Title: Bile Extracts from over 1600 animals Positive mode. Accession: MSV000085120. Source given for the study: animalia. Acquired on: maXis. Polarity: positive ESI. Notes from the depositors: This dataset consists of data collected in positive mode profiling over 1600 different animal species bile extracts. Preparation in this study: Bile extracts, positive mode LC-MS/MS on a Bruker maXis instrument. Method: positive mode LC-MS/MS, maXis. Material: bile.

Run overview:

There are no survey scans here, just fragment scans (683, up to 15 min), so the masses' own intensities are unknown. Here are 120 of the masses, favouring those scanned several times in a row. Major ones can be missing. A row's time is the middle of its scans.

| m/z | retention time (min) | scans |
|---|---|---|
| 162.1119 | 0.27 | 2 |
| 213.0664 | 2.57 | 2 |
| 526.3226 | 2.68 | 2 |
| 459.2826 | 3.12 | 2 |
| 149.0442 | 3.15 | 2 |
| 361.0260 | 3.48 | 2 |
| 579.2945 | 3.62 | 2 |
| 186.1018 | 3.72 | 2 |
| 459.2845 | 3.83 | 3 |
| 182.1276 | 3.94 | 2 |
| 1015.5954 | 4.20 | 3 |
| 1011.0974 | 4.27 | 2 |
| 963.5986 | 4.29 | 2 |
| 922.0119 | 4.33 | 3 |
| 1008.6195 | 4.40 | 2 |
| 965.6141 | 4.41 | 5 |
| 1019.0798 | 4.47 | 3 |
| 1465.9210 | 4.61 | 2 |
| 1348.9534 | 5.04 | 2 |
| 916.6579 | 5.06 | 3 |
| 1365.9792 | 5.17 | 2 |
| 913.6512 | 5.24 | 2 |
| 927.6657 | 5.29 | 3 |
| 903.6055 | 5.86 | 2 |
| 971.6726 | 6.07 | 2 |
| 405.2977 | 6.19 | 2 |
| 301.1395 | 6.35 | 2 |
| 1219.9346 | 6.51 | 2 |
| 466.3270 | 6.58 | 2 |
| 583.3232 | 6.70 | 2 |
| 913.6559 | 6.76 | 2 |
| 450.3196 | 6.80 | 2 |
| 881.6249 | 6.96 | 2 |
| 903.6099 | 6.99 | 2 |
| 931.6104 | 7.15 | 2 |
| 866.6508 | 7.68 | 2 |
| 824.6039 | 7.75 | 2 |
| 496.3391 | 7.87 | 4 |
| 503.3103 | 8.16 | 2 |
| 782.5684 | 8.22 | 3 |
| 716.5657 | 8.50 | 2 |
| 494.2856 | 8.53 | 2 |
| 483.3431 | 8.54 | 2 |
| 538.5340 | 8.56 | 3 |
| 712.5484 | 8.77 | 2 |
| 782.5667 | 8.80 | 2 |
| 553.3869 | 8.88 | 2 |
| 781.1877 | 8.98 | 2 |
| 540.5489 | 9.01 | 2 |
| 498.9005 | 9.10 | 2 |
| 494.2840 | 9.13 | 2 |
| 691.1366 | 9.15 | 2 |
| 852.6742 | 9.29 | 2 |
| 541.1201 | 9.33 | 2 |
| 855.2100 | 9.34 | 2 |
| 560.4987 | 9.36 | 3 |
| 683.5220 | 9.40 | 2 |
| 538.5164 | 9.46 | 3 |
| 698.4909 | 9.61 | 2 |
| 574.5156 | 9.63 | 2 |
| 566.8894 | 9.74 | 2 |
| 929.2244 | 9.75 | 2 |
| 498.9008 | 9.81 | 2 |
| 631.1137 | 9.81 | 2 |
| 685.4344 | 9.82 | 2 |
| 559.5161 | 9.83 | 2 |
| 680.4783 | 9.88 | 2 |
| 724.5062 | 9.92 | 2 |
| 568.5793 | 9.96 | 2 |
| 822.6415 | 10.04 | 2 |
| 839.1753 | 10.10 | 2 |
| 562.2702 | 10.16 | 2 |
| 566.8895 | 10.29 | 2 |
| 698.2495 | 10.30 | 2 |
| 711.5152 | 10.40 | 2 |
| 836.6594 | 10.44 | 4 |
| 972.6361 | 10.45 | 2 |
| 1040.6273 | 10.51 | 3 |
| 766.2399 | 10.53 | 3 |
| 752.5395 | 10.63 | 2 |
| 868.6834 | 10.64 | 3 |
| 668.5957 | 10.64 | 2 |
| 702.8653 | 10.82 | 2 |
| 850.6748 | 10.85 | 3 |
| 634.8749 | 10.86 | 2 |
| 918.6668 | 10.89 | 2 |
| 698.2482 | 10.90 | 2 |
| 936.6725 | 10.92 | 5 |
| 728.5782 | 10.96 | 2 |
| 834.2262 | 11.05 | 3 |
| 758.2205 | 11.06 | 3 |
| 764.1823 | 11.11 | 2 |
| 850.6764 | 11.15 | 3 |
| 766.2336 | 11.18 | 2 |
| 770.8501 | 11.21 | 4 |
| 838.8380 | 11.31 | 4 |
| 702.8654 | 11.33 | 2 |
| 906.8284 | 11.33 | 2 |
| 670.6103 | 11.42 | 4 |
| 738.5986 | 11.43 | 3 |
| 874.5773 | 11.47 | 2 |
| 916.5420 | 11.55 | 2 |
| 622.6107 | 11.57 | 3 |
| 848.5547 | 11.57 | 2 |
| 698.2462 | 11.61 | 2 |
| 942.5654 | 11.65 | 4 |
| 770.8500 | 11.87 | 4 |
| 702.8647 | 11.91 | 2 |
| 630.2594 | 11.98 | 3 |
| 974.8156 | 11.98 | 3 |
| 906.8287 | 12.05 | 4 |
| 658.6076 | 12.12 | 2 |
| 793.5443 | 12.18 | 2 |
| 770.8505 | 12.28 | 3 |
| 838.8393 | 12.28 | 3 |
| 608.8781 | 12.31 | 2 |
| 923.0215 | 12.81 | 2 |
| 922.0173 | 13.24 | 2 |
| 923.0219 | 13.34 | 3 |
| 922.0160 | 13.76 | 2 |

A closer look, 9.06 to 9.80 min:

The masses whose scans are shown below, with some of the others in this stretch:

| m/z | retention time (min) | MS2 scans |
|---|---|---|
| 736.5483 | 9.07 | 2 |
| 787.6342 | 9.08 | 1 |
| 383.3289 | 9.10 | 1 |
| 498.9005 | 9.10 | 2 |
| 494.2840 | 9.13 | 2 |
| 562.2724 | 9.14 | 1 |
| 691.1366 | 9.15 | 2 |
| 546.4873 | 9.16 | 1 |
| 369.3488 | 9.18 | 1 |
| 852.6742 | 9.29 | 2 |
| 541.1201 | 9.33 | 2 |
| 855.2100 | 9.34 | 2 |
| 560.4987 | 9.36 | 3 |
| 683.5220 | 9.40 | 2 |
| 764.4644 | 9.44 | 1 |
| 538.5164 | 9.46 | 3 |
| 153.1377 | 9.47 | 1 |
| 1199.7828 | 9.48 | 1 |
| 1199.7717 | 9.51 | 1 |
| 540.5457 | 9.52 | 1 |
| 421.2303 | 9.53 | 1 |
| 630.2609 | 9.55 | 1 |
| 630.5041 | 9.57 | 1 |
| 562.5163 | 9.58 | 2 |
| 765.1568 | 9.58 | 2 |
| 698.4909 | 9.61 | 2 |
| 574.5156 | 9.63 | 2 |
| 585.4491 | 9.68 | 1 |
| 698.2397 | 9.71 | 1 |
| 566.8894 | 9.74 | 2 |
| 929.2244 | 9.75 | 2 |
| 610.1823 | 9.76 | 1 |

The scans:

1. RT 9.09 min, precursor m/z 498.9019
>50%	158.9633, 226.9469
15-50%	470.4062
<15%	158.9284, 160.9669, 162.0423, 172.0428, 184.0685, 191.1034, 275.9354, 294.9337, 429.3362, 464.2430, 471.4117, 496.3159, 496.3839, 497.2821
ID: Likely salt cluster ion. Confidence 0.80.

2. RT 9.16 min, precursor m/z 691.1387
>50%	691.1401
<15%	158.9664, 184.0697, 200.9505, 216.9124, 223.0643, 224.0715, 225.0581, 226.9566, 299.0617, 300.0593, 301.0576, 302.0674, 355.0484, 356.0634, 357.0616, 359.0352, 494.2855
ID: Likely inorganic or metal-containing ion. This scan alone may not settle the call. Confidence 0.78.

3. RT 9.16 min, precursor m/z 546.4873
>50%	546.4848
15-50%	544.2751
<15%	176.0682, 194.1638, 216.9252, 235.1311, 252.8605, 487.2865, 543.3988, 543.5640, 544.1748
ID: Best ion formula, uncertain: C33H65NNaO3+. Another ion of the same compound would help confirm this.

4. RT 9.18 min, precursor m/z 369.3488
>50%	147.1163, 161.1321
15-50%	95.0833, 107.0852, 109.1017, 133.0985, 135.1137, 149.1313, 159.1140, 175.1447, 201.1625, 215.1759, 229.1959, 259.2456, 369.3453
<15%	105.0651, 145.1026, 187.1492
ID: Ion formula C27H45+; adduct and structure open. Confidence 0.97. Class: Steroids and steroid derivatives. This scan alone may not settle the call.
Possible structures (probability):
- 5-beta-cholestan-3-beta,6-beta-diol, CC(C)CCCC(C)C1CCC2C3CC(O)C4CC(O)CCC4(C)C3CCC12C as [M+H-2H2O]+: 0.18
- 5beta-cholestane-3alpha,7alpha-diol, CC(C)CCCC(C)C1CCC2C3C(O)CC4CC(O)CCC4(C)C3CCC12C as [M+H-2H2O]+: 0.05
- Cholesterol, CC(C)CCCC(C)C1CCC2C3CC=C4CC(O)CCC4(C)C3CCC12C as [M+H-H2O]+: 0.05
- CCCCCCC(C)C1CCC2C3CC=C4CC(O)CCC4(C)C3CCC12C as [M+H-H2O]+: 0.04
- CC(C)CCC(C)CC1CCC2C3CC=C4CC(O)CCC4(C)C3CCC12C as [M+H-H2O]+: 0.03
- none of these: 0.65
Peak formulas, by exact mass:
- m/z 107.0852 C8H11+
- m/z 109.1017 C8H13+
- m/z 147.1163 C11H15+
- m/z 149.1313 C11H17+
- m/z 161.1321 C12H17+
- m/z 187.1492 C14H19+
- m/z 201.1625 C15H21+
- m/z 229.1959 C17H25+

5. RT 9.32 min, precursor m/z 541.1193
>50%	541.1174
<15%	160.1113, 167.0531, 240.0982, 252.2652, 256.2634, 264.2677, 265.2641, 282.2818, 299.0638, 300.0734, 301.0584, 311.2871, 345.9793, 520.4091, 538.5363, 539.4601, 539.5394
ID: Likely siloxane background ion. This scan alone may not settle the call. Confidence 0.93.

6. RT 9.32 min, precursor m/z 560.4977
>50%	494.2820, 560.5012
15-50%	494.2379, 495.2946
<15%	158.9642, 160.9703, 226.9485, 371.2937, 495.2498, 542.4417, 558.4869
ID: Ion formula C34H67NNaO3+; adduct and structure open. Another ion of the same compound would help confirm this.

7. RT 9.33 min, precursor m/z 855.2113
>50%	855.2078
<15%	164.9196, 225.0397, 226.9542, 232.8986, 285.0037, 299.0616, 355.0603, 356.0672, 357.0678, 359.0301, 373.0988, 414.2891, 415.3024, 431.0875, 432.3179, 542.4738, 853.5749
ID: Best ion formula, uncertain: C42H40NaO18+. This scan alone may not settle the call.

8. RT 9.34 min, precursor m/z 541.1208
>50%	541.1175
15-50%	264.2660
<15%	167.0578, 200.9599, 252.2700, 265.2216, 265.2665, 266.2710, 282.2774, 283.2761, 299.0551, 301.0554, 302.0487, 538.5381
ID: Likely siloxane background ion. This scan alone may not settle the call. Confidence 0.92.

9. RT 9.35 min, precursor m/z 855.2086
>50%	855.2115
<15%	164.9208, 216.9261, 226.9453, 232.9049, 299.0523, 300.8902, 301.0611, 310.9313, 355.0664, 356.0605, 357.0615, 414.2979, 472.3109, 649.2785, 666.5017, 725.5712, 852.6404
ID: Best ion formula, uncertain: C42H40NaO18+. This scan alone may not settle the call. Confidence 0.80.
Peak formulas, by exact mass:
- m/z 355.0664 C15H15O10+
- m/z 855.2115 C42H40NaO18+ (precursor)

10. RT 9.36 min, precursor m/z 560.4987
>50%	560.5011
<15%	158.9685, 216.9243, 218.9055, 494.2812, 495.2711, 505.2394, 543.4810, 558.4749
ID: Ion formula C34H67NNaO3+; adduct and structure open. Another ion of the same compound would help confirm this.

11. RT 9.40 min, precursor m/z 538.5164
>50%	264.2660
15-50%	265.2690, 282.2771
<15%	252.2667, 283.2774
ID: [M+H]+ of Cer 18:1;O2/16:0, C34H67NO3 (rule-based lipid annotation).
Peak formulas, by exact mass:
- m/z 252.2667 C17H34N+
- m/z 264.2660 C18H34N+
- m/z 282.2771 C18H36NO+

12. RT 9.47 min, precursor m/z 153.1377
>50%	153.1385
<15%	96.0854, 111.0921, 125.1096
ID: Ion formula C9H17N2+; adduct and structure open. This scan alone may not settle the call.

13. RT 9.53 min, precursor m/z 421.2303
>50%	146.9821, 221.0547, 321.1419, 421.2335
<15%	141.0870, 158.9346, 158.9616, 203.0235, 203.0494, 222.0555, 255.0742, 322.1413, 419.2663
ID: Ion C18H39NaO7P+, likely [M+Na]+ of C18H39O7P; structure open. Confidence 0.97. Class: Organic phosphoric acids and derivatives.
Possible structures for C18H39O7P [M+Na]+ (probability):
- Tri(butoxyethyl)phosphate, CCCCOCCOP(=O)(OCCOCCCC)OCCOCCCC: 0.17
- none of these: 0.83
Peak formulas, by exact mass:
- m/z 141.0870 C6H14NaO2+
- m/z 321.1419 C12H27NaO6P+
- m/z 421.2335 C18H39NaO7P+ (precursor)

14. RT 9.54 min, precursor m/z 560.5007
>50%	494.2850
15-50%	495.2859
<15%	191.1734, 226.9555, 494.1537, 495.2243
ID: Ion formula C34H67NNaO3+; adduct and structure open. Another ion of the same compound would help confirm this. Some main peaks are unassigned, so the spectrum may be mixed.

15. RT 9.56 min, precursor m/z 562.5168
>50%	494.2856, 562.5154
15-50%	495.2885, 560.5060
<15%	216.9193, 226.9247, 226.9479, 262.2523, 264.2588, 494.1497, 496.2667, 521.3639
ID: Best ion formula, uncertain: C36H68NO3+. This scan alone may not settle the call.

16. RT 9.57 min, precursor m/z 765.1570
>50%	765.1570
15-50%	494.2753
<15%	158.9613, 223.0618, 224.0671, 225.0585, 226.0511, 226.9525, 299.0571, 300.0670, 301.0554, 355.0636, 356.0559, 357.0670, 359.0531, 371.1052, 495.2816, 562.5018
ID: Likely siloxane background ion. This scan alone may not settle the call. Confidence 0.93.

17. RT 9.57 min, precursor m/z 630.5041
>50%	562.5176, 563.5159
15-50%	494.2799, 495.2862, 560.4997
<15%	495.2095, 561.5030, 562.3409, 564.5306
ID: Likely inorganic or metal-containing ion. Confidence 0.80.

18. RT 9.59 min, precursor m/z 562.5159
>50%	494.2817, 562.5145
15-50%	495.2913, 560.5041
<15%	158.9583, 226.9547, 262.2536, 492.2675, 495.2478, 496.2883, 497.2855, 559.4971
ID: Best ion formula, uncertain: C36H68NO3+. This scan alone may not settle the call. Some main peaks are unassigned, so the spectrum may be mixed.

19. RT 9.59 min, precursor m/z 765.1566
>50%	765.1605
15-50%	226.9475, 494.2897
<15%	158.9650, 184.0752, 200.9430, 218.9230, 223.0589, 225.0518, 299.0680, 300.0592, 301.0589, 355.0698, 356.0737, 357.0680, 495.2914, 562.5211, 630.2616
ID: Likely siloxane background ion. This scan alone may not settle the call. Confidence 0.93.

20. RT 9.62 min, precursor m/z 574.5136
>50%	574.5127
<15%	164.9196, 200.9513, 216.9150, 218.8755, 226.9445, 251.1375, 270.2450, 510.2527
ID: Ion formula C35H69NNaO3+; adduct and structure open. Another ion of the same compound would help confirm this.

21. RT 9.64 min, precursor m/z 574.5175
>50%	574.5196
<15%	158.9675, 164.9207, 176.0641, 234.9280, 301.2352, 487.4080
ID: Ion formula C35H69NNaO3+; adduct and structure open. Another ion of the same compound would help confirm this.

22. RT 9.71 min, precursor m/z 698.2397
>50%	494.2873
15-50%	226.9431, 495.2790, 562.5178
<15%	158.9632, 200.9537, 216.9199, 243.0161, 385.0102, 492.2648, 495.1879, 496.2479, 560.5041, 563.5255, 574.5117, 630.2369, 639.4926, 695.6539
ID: Formula: undetermined. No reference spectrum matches.

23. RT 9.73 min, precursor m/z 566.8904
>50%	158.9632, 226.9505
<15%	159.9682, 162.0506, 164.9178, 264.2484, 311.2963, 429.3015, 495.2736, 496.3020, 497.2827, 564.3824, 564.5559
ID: Likely salt cluster ion. Confidence 0.86.

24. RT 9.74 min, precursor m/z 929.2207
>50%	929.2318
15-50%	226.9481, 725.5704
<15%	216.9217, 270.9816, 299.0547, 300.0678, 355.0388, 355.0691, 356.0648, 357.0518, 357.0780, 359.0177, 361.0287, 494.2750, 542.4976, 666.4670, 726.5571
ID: Likely siloxane background ion. This scan alone may not settle the call. Confidence 0.93.

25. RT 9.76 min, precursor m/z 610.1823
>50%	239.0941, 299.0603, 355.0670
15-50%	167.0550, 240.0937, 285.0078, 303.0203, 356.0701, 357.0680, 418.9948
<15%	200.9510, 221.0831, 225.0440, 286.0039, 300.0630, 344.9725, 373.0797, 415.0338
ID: Likely siloxane background ion. This scan alone may not settle the call. Confidence 0.93.

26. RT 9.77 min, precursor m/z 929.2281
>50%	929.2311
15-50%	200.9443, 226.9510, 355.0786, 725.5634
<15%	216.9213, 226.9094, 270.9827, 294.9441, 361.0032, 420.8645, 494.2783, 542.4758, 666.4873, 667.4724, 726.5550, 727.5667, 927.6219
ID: Likely siloxane background ion. This scan alone may not settle the call. Confidence 0.93.

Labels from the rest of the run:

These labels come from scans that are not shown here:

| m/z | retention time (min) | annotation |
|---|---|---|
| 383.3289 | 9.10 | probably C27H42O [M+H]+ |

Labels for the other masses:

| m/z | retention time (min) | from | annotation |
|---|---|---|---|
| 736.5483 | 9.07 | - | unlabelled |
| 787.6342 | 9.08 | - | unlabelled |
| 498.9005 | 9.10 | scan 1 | probably a salt cluster ion |
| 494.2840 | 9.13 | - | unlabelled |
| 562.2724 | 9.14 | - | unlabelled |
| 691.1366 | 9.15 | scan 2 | probably an inorganic or metal-containing ion |
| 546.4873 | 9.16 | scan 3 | tentatively C33H65NNaO3+ |
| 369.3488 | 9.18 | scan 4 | probably C27H45+ |
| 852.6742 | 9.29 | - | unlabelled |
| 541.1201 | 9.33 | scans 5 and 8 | probably a siloxane background ion |
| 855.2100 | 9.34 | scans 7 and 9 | tentatively C42H40NaO18+ |
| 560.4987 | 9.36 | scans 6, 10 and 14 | probably C34H67NNaO3+ |
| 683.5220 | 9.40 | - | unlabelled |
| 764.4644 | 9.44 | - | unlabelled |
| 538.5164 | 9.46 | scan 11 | Cer 18:1;O2/16:0, C34H67NO3 [M+H]+ |
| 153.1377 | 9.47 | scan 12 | probably C9H17N2+ |
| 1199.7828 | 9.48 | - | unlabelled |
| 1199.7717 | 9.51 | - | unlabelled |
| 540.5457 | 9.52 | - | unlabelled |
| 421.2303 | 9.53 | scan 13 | probably C18H39O7P [M+Na]+ |
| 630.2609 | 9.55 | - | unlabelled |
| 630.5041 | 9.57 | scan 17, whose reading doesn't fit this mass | unlabelled |
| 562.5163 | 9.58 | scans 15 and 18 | tentatively C36H68NO3+ |
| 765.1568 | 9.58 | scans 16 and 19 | probably a siloxane background ion |
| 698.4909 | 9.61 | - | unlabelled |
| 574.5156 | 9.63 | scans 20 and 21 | probably C35H69NNaO3+ |
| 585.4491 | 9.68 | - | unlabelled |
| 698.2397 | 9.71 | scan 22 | unlabelled |
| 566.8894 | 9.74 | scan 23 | probably a salt cluster ion |
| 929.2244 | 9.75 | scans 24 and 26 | probably a siloxane background ion |
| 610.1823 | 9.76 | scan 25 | probably a siloxane background ion |